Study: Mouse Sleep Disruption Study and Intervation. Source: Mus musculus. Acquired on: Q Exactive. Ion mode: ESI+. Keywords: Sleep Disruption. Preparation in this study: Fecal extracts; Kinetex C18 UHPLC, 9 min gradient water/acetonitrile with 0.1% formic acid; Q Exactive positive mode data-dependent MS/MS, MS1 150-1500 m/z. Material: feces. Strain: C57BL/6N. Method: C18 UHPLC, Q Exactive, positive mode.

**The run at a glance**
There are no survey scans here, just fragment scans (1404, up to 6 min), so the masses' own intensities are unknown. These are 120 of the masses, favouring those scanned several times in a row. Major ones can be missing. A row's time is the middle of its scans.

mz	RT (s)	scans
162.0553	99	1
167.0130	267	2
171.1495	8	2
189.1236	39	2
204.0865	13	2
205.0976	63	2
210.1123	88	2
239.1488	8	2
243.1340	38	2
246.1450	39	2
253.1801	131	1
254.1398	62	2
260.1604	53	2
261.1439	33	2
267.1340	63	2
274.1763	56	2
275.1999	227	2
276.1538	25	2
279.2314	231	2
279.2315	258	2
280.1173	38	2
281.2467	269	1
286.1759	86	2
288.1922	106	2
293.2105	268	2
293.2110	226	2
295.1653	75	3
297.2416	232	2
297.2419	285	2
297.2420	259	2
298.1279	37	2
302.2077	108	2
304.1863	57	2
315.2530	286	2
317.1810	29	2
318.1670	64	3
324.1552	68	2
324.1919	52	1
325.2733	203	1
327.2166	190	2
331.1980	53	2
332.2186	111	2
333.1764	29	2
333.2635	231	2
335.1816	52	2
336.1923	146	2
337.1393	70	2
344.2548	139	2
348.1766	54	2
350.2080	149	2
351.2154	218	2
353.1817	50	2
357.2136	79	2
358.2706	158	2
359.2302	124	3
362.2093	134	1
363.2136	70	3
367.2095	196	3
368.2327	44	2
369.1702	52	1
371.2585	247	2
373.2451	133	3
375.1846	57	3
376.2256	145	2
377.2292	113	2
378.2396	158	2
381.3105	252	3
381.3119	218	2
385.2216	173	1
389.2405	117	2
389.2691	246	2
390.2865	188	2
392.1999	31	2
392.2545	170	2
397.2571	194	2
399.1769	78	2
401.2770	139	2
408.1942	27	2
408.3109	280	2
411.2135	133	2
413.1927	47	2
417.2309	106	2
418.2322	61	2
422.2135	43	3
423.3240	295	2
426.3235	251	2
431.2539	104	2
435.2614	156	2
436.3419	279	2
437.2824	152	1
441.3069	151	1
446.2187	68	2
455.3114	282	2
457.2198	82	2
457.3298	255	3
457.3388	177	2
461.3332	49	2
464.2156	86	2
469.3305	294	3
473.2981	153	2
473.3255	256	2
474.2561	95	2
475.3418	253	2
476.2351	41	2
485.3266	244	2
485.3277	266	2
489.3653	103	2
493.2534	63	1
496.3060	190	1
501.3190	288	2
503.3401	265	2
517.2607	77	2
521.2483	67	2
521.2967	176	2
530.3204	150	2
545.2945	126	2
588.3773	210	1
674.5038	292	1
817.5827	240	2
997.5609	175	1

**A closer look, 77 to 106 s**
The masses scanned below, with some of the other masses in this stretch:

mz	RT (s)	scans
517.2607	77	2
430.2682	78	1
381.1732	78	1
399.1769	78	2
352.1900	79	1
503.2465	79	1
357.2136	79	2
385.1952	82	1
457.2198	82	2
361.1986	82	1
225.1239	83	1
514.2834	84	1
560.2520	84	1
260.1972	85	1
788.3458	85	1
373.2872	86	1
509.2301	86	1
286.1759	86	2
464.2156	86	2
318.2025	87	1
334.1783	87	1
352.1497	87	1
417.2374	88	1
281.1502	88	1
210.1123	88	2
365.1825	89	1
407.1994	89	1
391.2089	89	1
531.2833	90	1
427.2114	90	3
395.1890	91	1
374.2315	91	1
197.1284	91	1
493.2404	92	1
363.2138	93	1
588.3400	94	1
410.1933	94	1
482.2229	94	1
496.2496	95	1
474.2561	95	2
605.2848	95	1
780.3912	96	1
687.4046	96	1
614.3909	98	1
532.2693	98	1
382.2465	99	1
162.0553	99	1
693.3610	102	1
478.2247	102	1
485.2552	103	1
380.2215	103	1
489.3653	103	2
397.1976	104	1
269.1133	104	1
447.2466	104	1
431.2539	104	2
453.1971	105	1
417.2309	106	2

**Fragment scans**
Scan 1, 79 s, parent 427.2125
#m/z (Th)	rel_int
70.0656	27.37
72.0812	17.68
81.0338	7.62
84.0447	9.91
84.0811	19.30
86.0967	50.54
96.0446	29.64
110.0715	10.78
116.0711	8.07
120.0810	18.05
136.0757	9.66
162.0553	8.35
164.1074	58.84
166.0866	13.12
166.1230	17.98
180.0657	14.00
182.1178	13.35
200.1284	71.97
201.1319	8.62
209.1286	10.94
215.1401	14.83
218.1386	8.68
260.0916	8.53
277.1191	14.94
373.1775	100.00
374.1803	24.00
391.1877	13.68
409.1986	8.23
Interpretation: Small ions: 166.1230 C10H16NO+, 164.1074 C10H14NO+, 116.0711 C5H10NO2+, 86.0967 C5H12N+, 84.0811 C5H10N+, 84.0447 C4H6NO+, 81.0338 C5H5O+, 72.0812 C4H10N+, 70.0656 C4H8N+. No formula scored well. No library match.

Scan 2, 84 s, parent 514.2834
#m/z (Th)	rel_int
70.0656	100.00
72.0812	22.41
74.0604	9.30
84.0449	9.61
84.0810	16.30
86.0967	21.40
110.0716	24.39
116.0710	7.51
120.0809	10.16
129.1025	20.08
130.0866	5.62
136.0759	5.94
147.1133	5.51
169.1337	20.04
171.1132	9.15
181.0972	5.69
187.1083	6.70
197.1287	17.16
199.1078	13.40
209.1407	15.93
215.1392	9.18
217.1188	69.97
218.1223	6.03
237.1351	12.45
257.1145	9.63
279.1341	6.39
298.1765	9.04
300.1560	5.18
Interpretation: Small ions: 130.0866 C6H12NO2+, 116.0710 C5H10NO2+, 86.0967 C5H12N+, 84.0810 C5H10N+, 84.0449 C4H6NO+, 74.0604 C3H8NO+, 72.0812 C4H10N+, 70.0656 C4H8N+. No formula scored well. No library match.

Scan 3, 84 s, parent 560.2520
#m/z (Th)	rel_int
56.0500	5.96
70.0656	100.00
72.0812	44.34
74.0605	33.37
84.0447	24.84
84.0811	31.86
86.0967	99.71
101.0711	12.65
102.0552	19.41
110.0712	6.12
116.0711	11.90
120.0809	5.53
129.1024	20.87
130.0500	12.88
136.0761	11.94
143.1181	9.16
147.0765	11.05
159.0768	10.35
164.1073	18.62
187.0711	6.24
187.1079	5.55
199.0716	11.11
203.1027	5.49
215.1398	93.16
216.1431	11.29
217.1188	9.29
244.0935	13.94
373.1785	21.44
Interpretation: Small ions: 147.0765 C5H11N2O3+, 136.0761 C8H10NO+, 130.0500 C5H8NO3+, 116.0711 C5H10NO2+, 110.0712 C5H8N3+, 102.0552 C4H8NO2+, 101.0711 C4H9N2O+, 86.0967 C5H12N+, 84.0811 C5H10N+, 84.0447 C4H6NO+, 74.0605 C3H8NO+, 72.0812 C4H10N+, 70.0656 C4H8N+, 56.0500 C3H6N+. No formula scored well. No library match.

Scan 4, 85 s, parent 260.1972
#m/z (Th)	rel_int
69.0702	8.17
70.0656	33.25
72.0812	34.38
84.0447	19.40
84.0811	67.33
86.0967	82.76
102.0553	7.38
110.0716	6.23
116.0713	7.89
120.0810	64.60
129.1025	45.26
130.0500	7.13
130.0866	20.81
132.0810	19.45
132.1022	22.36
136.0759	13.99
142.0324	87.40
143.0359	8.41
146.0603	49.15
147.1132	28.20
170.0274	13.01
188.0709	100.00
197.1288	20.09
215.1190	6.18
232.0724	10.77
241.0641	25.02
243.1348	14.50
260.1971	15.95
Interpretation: Likely formula C12H25N3O3 ([M+H]+, ion C12H26N3O3+). Class: Carboxylic acids and derivatives.
Annotated peaks:
69.0702 C5H9+
70.0656 C4H8N+
72.0812 C4H10N+
84.0447 C4H6NO+
84.0811 C5H10N+
86.0967 C5H12N+
102.0553 C4H8NO2+
110.0716 C5H8N3+
116.0713 C5H10NO2+
130.0500 C5H8NO3+
130.0866 C6H12NO2+
132.0810 C9H10N+
132.1022 C6H14NO2+
136.0759 C8H10NO+
147.1132 C6H15N2O2+
197.1288 C10H17N2O2+
260.1971 C12H26N3O3+ (precursor)

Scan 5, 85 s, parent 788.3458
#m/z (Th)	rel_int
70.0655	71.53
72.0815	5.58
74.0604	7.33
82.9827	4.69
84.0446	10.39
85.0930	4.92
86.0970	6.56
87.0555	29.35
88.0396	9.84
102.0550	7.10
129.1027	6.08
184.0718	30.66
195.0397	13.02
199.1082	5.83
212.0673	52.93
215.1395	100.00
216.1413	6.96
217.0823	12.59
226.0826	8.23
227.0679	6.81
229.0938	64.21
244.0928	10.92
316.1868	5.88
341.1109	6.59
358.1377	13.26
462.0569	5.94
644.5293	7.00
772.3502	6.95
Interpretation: Small ions: 102.0550 C4H8NO2+, 88.0396 C3H6NO2+, 87.0555 C3H7N2O+, 86.0970 C5H12N+, 84.0446 C4H6NO+, 74.0604 C3H8NO+, 72.0815 C4H10N+, 70.0655 C4H8N+. No formula scored well. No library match.

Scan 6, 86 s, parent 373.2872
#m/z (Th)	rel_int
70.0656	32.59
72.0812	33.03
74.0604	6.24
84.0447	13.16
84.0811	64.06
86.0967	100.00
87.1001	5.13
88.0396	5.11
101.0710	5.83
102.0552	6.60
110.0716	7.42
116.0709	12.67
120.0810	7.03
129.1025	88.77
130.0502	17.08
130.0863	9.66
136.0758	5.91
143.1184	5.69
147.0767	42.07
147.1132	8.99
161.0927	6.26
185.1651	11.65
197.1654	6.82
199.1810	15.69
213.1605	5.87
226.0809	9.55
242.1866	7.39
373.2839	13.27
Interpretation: Small ions: 147.0767 C5H11N2O3+, 143.1184 C7H15N2O+, 130.0502 C5H8NO3+, 116.0709 C5H10NO2+, 102.0552 C4H8NO2+, 101.0710 C4H9N2O+, 88.0396 C3H6NO2+, 86.0967 C5H12N+, 84.0811 C5H10N+, 84.0447 C4H6NO+, 74.0604 C3H8NO+, 72.0812 C4H10N+, 70.0656 C4H8N+. No formula scored well. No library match.

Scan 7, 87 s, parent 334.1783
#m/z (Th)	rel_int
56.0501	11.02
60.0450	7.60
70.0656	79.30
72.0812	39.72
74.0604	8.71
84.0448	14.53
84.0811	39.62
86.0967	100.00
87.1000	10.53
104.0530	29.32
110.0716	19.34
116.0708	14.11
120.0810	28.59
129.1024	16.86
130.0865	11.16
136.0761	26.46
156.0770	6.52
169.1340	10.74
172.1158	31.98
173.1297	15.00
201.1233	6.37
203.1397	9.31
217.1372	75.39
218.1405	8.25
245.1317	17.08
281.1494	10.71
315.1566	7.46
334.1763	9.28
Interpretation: Likely formula C14H27N3O4S ([M+H]+, ion C14H28N3O4S+).
Annotated peaks:
56.0501 C3H6N+
60.0450 C2H6NO+
70.0656 C4H8N+
72.0812 C4H10N+
74.0604 C3H8NO+
84.0448 C4H6NO+
84.0811 C5H10N+
86.0967 C5H12N+
104.0530 C4H10NS+
110.0716 C5H8N3+
116.0708 C5H10NO2+
130.0865 C6H12NO2+
136.0761 C8H10NO+
156.0770 C6H10N3O2+
169.1340 C9H17N2O+
172.1158 C9H18NS+
173.1297 C8H17N2O2+
201.1233 C9H17N2O3+
203.1397 C9H19N2O3+
217.1372 C10H21N2OS+
245.1317 C11H21N2O2S+ loss of C3H7NO2
334.1763 C14H28N3O4S+ (precursor)

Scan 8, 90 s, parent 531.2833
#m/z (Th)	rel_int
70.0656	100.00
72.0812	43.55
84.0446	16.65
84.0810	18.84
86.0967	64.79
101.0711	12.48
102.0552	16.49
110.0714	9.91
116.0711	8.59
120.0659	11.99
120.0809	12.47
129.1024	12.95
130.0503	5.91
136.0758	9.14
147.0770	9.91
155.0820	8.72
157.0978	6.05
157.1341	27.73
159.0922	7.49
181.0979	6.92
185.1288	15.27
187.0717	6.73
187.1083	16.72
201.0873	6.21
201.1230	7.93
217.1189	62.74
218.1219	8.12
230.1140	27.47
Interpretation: Small ions: 159.0922 C10H11N2+, 157.1341 C8H17N2O+, 130.0503 C5H8NO3+, 116.0711 C5H10NO2+, 102.0552 C4H8NO2+, 101.0711 C4H9N2O+, 86.0967 C5H12N+, 84.0810 C5H10N+, 84.0446 C4H6NO+, 72.0812 C4H10N+, 70.0656 C4H8N+. Tentative formulas, best first: C25H44N2O8P+ 0.11. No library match.

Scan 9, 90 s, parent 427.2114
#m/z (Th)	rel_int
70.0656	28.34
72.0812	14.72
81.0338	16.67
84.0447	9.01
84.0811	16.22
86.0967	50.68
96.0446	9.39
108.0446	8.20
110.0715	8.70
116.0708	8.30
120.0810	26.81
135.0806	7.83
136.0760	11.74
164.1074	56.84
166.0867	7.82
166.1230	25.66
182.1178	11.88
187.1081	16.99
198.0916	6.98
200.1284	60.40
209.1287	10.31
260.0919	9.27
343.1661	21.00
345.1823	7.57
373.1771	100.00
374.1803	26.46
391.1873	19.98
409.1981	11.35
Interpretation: Small ions: 164.1074 C10H14NO+, 116.0708 C5H10NO2+, 86.0967 C5H12N+, 84.0811 C5H10N+, 84.0447 C4H6NO+, 81.0338 C5H5O+, 72.0812 C4H10N+, 70.0656 C4H8N+. No formula scored well. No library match.

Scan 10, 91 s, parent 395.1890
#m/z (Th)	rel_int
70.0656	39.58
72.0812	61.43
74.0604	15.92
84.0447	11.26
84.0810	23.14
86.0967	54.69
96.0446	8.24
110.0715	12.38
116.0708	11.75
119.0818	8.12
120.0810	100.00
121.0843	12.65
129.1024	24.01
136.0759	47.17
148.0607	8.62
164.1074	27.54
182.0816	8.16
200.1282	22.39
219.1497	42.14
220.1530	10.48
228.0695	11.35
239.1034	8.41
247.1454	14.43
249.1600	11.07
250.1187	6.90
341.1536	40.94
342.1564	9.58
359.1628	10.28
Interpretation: Small ions: 164.1074 C10H14NO+, 116.0708 C5H10NO2+, 86.0967 C5H12N+, 84.0810 C5H10N+, 84.0447 C4H6NO+, 74.0604 C3H8NO+, 72.0812 C4H10N+, 70.0656 C4H8N+. No formula scored well. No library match.

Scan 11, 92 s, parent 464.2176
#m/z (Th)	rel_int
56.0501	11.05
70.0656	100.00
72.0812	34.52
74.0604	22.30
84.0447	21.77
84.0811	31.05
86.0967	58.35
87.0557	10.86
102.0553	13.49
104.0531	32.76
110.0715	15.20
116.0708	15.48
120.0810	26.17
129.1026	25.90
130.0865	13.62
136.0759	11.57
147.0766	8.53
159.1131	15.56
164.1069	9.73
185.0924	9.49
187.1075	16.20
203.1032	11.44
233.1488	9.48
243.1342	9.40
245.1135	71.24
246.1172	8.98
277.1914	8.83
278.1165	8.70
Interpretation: Best ion formula, uncertain: C18H34N5O7S+. The call may need more than this one scan.
Annotated peaks:
56.0501 C3H6N+
70.0656 C4H8N+
72.0812 C4H10N+
74.0604 C3H8NO+
84.0447 C4H6NO+
84.0811 C5H10N+
86.0967 C5H12N+
87.0557 C3H7N2O+
102.0553 C4H8NO2+
104.0531 C4H10NS+
110.0715 C5H8N3+
116.0708 C5H10NO2+
130.0865 C6H12NO2+
136.0759 C8H10NO+
147.0766 C5H11N2O3+
159.1131 C7H15N2O2+
164.1069 C10H14NO+
185.0924 C8H13N2O3+
187.1075 C8H15N2O3+
203.1032 C8H15N2O4+
243.1342 C11H19N2O4+
245.1135 C10H17N2O5+
277.1914 C16H25N2O2+
278.1165 C10H20N3O4S+

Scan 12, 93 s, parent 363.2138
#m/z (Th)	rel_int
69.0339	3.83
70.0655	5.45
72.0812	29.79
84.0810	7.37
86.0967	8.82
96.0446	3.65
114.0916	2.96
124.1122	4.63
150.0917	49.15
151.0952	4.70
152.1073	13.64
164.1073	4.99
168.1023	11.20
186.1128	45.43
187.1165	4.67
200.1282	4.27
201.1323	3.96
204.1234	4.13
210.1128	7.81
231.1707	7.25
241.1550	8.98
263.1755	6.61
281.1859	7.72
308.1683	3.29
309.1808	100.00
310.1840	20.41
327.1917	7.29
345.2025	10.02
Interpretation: Likely formula C16H30N2O7 ([M+H]+, ion C16H31N2O7+).
Annotated peaks:
70.0655 C4H8N+
72.0812 C4H10N+
84.0810 C5H10N+
86.0967 C5H12N+
124.1122 C8H14N+
150.0917 C9H12NO+
152.1073 C9H14NO+
164.1073 C10H14NO+
168.1023 C9H14NO2+
186.1128 C9H16NO3+
200.1282 C10H18NO3+
204.1234 C9H18NO4+
231.1707 C11H23N2O3+
241.1550 C12H21N2O3+
263.1755 C15H23N2O2+
281.1859 C15H25N2O3+
309.1808 C16H25N2O4+ loss of 3 H2O
327.1917 C16H27N2O5+ loss of 2 H2O
345.2025 C16H29N2O6+ loss of H2O

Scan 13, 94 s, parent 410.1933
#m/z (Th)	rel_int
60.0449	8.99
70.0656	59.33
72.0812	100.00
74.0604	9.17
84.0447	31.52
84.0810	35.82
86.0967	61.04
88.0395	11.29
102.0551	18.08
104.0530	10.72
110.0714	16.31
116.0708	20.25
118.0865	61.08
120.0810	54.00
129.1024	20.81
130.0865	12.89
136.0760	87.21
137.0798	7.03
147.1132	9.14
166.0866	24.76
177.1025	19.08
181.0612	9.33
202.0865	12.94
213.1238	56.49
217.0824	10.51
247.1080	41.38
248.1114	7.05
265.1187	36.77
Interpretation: [M+H]+ of C19H27N3O7; a weak lead is Glu-Tyr-Val, CC(C)C(NC(=O)C(Cc1ccc(O)cc1)NC(=O)C(N)CCC(=O)O)C(=O)O or something close to it.
Annotated peaks:
60.0449 C2H6NO+
70.0656 C4H8N+
72.0812 C4H10N+
74.0604 C3H8NO+
84.0447 C4H6NO+
84.0810 C5H10N+
86.0967 C5H12N+
88.0395 C3H6NO2+
102.0551 C4H8NO2+
110.0714 C5H8N3+
116.0708 C5H10NO2+
118.0865 C5H12NO2+
130.0865 C6H12NO2+
136.0760 C8H10NO+
147.1132 C6H15N2O2+
166.0866 C9H12NO2+
177.1025 C10H13N2O+
181.0612 C8H9N2O3+
202.0865 C12H12NO2+
213.1238 C10H17N2O3+
217.0824 C8H13N2O5+
247.1080 C13H15N2O3+
265.1187 C13H17N2O4+
Possible structures for C19H27N3O7 [M+H]+ (probability):
Glu-Tyr-Val, CC(C)C(NC(=O)C(Cc1ccc(O)cc1)NC(=O)C(N)CCC(=O)O)C(=O)O 0.10
other 0.90

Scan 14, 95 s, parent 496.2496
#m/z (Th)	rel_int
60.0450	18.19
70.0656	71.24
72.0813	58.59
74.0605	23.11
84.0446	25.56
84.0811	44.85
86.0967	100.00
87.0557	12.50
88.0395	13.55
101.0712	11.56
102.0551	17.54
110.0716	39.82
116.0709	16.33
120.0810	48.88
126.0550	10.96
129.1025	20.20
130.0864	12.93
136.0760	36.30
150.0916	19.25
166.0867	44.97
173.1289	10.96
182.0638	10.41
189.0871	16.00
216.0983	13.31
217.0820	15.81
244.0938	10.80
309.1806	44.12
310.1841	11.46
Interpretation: Small ions: 116.0709 C5H10NO2+, 102.0551 C4H8NO2+, 101.0712 C4H9N2O+, 88.0395 C3H6NO2+, 87.0557 C3H7N2O+, 86.0967 C5H12N+, 84.0811 C5H10N+, 84.0446 C4H6NO+, 74.0605 C3H8NO+, 72.0813 C4H10N+, 70.0656 C4H8N+, 60.0450 C2H6NO+. Tentative formulas, best first: C20H38N3O11+ 0.15. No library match.

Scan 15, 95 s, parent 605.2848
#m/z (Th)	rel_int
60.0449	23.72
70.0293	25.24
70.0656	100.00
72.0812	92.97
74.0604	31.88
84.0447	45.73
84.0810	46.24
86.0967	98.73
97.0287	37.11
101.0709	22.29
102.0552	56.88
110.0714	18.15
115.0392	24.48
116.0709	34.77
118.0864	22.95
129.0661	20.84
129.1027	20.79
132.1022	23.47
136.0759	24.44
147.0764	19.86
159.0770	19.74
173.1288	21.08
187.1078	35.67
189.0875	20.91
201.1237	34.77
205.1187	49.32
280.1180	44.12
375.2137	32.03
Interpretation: Small ions: 147.0764 C5H11N2O3+, 129.0661 C5H9N2O2+, 118.0864 C5H12NO2+, 116.0709 C5H10NO2+, 115.0392 C5H7O3+, 102.0552 C4H8NO2+, 101.0709 C4H9N2O+, 97.0287 C5H5O2+, 86.0967 C5H12N+, 84.0810 C5H10N+, 84.0447 C4H6NO+, 74.0604 C3H8NO+, 72.0812 C4H10N+, 70.0656 C4H8N+, 70.0293 C3H4NO+, 60.0449 C2H6NO+. No formula scored well. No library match.

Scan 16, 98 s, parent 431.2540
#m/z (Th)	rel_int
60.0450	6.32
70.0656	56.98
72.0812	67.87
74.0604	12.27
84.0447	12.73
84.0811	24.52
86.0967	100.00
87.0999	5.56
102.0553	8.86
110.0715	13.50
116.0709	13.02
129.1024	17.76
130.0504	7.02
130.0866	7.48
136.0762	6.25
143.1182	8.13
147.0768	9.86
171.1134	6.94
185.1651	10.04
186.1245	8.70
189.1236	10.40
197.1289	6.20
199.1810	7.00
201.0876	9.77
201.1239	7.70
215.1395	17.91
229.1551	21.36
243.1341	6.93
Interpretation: Small ions: 143.1182 C7H15N2O+, 136.0762 C8H10NO+, 130.0866 C6H12NO2+, 130.0504 C5H8NO3+, 116.0709 C5H10NO2+, 102.0553 C4H8NO2+, 86.0967 C5H12N+, 84.0811 C5H10N+, 84.0447 C4H6NO+, 74.0604 C3H8NO+, 72.0812 C4H10N+, 70.0656 C4H8N+, 60.0450 C2H6NO+. Tentative formulas, best first: C24H35N2O5+ 0.41. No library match.

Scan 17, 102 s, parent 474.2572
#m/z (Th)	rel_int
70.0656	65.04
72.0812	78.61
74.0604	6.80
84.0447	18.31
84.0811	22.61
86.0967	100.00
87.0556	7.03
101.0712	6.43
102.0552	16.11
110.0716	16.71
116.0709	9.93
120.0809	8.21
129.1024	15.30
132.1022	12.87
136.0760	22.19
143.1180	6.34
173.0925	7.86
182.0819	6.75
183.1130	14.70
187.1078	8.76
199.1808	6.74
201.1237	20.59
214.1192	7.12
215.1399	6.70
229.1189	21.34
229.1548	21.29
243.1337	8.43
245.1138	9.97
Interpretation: Likely formula C20H35N5O8 ([M+H]+, ion C20H36N5O8+). A better scan would help confirm this.
Annotated peaks:
70.0656 C4H8N+
72.0812 C4H10N+
74.0604 C3H8NO+
84.0447 C4H6NO+
84.0811 C5H10N+
86.0967 C5H12N+
87.0556 C3H7N2O+
101.0712 C4H9N2O+
102.0552 C4H8NO2+
110.0716 C5H8N3+
116.0709 C5H10NO2+
132.1022 C6H14NO2+
136.0760 C8H10NO+
143.1180 C7H15N2O+
173.0925 C7H13N2O3+
182.0819 C9H12NO3+
183.1130 C9H15N2O2+
187.1078 C8H15N2O3+
199.1808 C11H23N2O+
201.1237 C9H17N2O3+
214.1192 C9H16N3O3+
215.1399 C10H19N2O3+
229.1189 C10H17N2O4+
229.1548 C11H21N2O3+
243.1337 C11H19N2O4+
245.1138 C10H17N2O5+

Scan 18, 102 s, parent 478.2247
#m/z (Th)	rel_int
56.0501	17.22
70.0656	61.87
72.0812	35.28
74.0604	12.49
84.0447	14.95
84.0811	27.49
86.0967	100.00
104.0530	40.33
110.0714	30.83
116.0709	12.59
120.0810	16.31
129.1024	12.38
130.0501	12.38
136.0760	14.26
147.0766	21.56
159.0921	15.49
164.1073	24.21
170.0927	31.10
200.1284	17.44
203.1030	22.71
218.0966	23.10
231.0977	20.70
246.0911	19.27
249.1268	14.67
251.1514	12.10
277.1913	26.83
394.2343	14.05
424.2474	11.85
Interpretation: Small ions: 159.0921 C10H11N2+, 147.0766 C5H11N2O3+, 136.0760 C8H10NO+, 130.0501 C5H8NO3+, 116.0709 C5H10NO2+, 86.0967 C5H12N+, 84.0811 C5H10N+, 84.0447 C4H6NO+, 74.0604 C3H8NO+, 72.0812 C4H10N+, 70.0656 C4H8N+, 56.0501 C3H6N+. No formula scored well. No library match.

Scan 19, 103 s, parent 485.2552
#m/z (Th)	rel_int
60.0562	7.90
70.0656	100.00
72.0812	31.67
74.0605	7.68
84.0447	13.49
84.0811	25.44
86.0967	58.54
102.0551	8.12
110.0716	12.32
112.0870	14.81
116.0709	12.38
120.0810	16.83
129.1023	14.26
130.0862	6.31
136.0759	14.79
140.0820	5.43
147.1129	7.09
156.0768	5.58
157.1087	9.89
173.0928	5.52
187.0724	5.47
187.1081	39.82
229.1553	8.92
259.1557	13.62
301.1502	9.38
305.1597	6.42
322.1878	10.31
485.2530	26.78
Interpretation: Small ions: 156.0768 C6H10N3O2+, 147.1129 C6H15N2O2+, 116.0709 C5H10NO2+, 102.0551 C4H8NO2+, 86.0967 C5H12N+, 84.0811 C5H10N+, 84.0447 C4H6NO+, 74.0605 C3H8NO+, 72.0812 C4H10N+, 70.0656 C4H8N+. Tentative formulas, best first: C29H33N4O3+ 0.35. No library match.

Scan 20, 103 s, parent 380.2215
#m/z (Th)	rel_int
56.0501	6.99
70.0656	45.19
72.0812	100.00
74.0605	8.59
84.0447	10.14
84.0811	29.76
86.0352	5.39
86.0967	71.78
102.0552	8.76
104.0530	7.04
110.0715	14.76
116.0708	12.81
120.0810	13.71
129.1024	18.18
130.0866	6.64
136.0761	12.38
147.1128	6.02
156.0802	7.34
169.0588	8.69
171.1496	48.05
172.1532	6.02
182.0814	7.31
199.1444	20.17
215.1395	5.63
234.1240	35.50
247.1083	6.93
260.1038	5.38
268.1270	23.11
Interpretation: Small ions: 156.0802 C11H10N+, 147.1128 C6H15N2O2+, 136.0761 C8H10NO+, 130.0866 C6H12NO2+, 116.0708 C5H10NO2+, 102.0552 C4H8NO2+, 86.0967 C5H12N+, 84.0811 C5H10N+, 84.0447 C4H6NO+, 74.0605 C3H8NO+, 72.0812 C4H10N+, 70.0656 C4H8N+, 56.0501 C3H6N+. No formula scored well. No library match.

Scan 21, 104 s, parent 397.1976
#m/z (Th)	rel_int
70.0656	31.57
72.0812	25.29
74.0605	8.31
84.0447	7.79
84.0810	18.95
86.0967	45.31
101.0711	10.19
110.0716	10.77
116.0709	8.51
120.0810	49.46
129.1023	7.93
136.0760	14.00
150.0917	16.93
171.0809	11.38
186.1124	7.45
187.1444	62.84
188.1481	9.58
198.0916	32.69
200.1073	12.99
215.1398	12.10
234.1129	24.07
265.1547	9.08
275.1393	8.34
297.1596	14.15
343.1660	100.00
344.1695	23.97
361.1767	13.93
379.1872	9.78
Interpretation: Likely formula C19H28N2O7 ([M+H]+, ion C19H29N2O7+). A better scan would help confirm this.
Annotated peaks:
70.0656 C4H8N+
72.0812 C4H10N+
74.0605 C3H8NO+
84.0447 C4H6NO+
84.0810 C5H10N+
86.0967 C5H12N+
101.0711 C4H9N2O+
116.0709 C5H10NO2+
136.0760 C8H10NO+
150.0917 C9H12NO+
171.0809 C12H11O+
186.1124 C9H16NO3+
187.1444 C9H19N2O2+
198.0916 C13H12NO+
200.1073 C13H14NO+
215.1398 C10H19N2O3+
234.1129 C13H16NO3+
265.1547 C14H21N2O3+
275.1393 C15H19N2O3+
297.1596 C18H21N2O2+
343.1660 C19H23N2O4+ loss of 3 H2O
361.1767 C19H25N2O5+ loss of 2 H2O
379.1872 C19H27N2O6+ loss of H2O

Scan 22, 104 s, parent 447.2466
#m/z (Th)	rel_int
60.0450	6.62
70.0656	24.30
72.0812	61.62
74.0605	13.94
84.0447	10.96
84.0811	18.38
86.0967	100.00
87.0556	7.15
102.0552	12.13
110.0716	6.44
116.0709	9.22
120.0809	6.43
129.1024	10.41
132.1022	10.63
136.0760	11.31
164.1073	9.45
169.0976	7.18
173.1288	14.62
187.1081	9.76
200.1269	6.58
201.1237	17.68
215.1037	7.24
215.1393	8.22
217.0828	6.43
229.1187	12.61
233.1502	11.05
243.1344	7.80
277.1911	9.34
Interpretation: Likely formula C19H34N4O8 ([M+H]+, ion C19H35N4O8+).
Annotated peaks:
60.0450 C2H6NO+
70.0656 C4H8N+
72.0812 C4H10N+
74.0605 C3H8NO+
84.0447 C4H6NO+
84.0811 C5H10N+
86.0967 C5H12N+
87.0556 C3H7N2O+
102.0552 C4H8NO2+
110.0716 C5H8N3+
116.0709 C5H10NO2+
132.1022 C6H14NO2+
136.0760 C8H10NO+
164.1073 C10H14NO+
169.0976 C8H13N2O2+
173.1288 C8H17N2O2+
187.1081 C8H15N2O3+
201.1237 C9H17N2O3+
215.1037 C9H15N2O4+
215.1393 C10H19N2O3+
217.0828 C8H13N2O5+
229.1187 C10H17N2O4+
233.1502 C10H21N2O4+
243.1344 C11H19N2O4+
277.1911 C16H25N2O2+

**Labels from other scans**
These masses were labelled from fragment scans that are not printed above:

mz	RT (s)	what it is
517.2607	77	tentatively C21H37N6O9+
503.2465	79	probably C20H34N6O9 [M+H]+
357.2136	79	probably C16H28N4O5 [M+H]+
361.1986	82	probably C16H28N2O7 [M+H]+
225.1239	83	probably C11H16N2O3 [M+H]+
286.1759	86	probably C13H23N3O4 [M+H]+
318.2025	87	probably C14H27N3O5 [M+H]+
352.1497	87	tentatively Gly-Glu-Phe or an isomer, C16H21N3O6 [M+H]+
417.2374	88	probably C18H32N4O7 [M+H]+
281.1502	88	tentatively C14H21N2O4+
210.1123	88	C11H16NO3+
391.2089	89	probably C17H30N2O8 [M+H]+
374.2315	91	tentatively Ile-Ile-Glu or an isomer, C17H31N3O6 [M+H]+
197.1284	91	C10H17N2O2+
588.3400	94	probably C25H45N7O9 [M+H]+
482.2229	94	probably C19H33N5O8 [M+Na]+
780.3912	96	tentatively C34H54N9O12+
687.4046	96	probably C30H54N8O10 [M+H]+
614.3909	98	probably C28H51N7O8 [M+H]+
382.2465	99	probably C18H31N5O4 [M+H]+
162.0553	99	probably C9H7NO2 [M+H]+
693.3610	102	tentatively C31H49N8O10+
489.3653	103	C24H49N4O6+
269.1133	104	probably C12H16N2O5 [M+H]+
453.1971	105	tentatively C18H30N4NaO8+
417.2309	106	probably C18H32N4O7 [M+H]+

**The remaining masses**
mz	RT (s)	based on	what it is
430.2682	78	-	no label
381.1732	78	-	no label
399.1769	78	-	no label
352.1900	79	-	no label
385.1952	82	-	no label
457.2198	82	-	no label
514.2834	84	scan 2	no label
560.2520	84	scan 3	no label
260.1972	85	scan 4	probably C12H25N3O3 [M+H]+
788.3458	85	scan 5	no label
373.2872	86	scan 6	no label
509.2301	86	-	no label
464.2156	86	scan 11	tentatively C18H34N5O7S+
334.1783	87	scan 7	probably C14H27N3O4S [M+H]+
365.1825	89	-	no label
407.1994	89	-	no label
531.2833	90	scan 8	no label
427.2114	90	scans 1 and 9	no label
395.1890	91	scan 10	no label
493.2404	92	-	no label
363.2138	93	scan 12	probably C16H30N2O7 [M+H]+
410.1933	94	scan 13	tentatively Glu-Tyr-Val or an isomer, C19H27N3O7 [M+H]+
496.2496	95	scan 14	no label
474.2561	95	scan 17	probably C20H35N5O8 [M+H]+
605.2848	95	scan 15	no label
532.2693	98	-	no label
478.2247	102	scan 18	no label
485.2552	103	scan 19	no label
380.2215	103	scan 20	no label
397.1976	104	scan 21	probably C19H28N2O7 [M+H]+
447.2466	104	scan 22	probably C19H34N4O8 [M+H]+
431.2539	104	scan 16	no label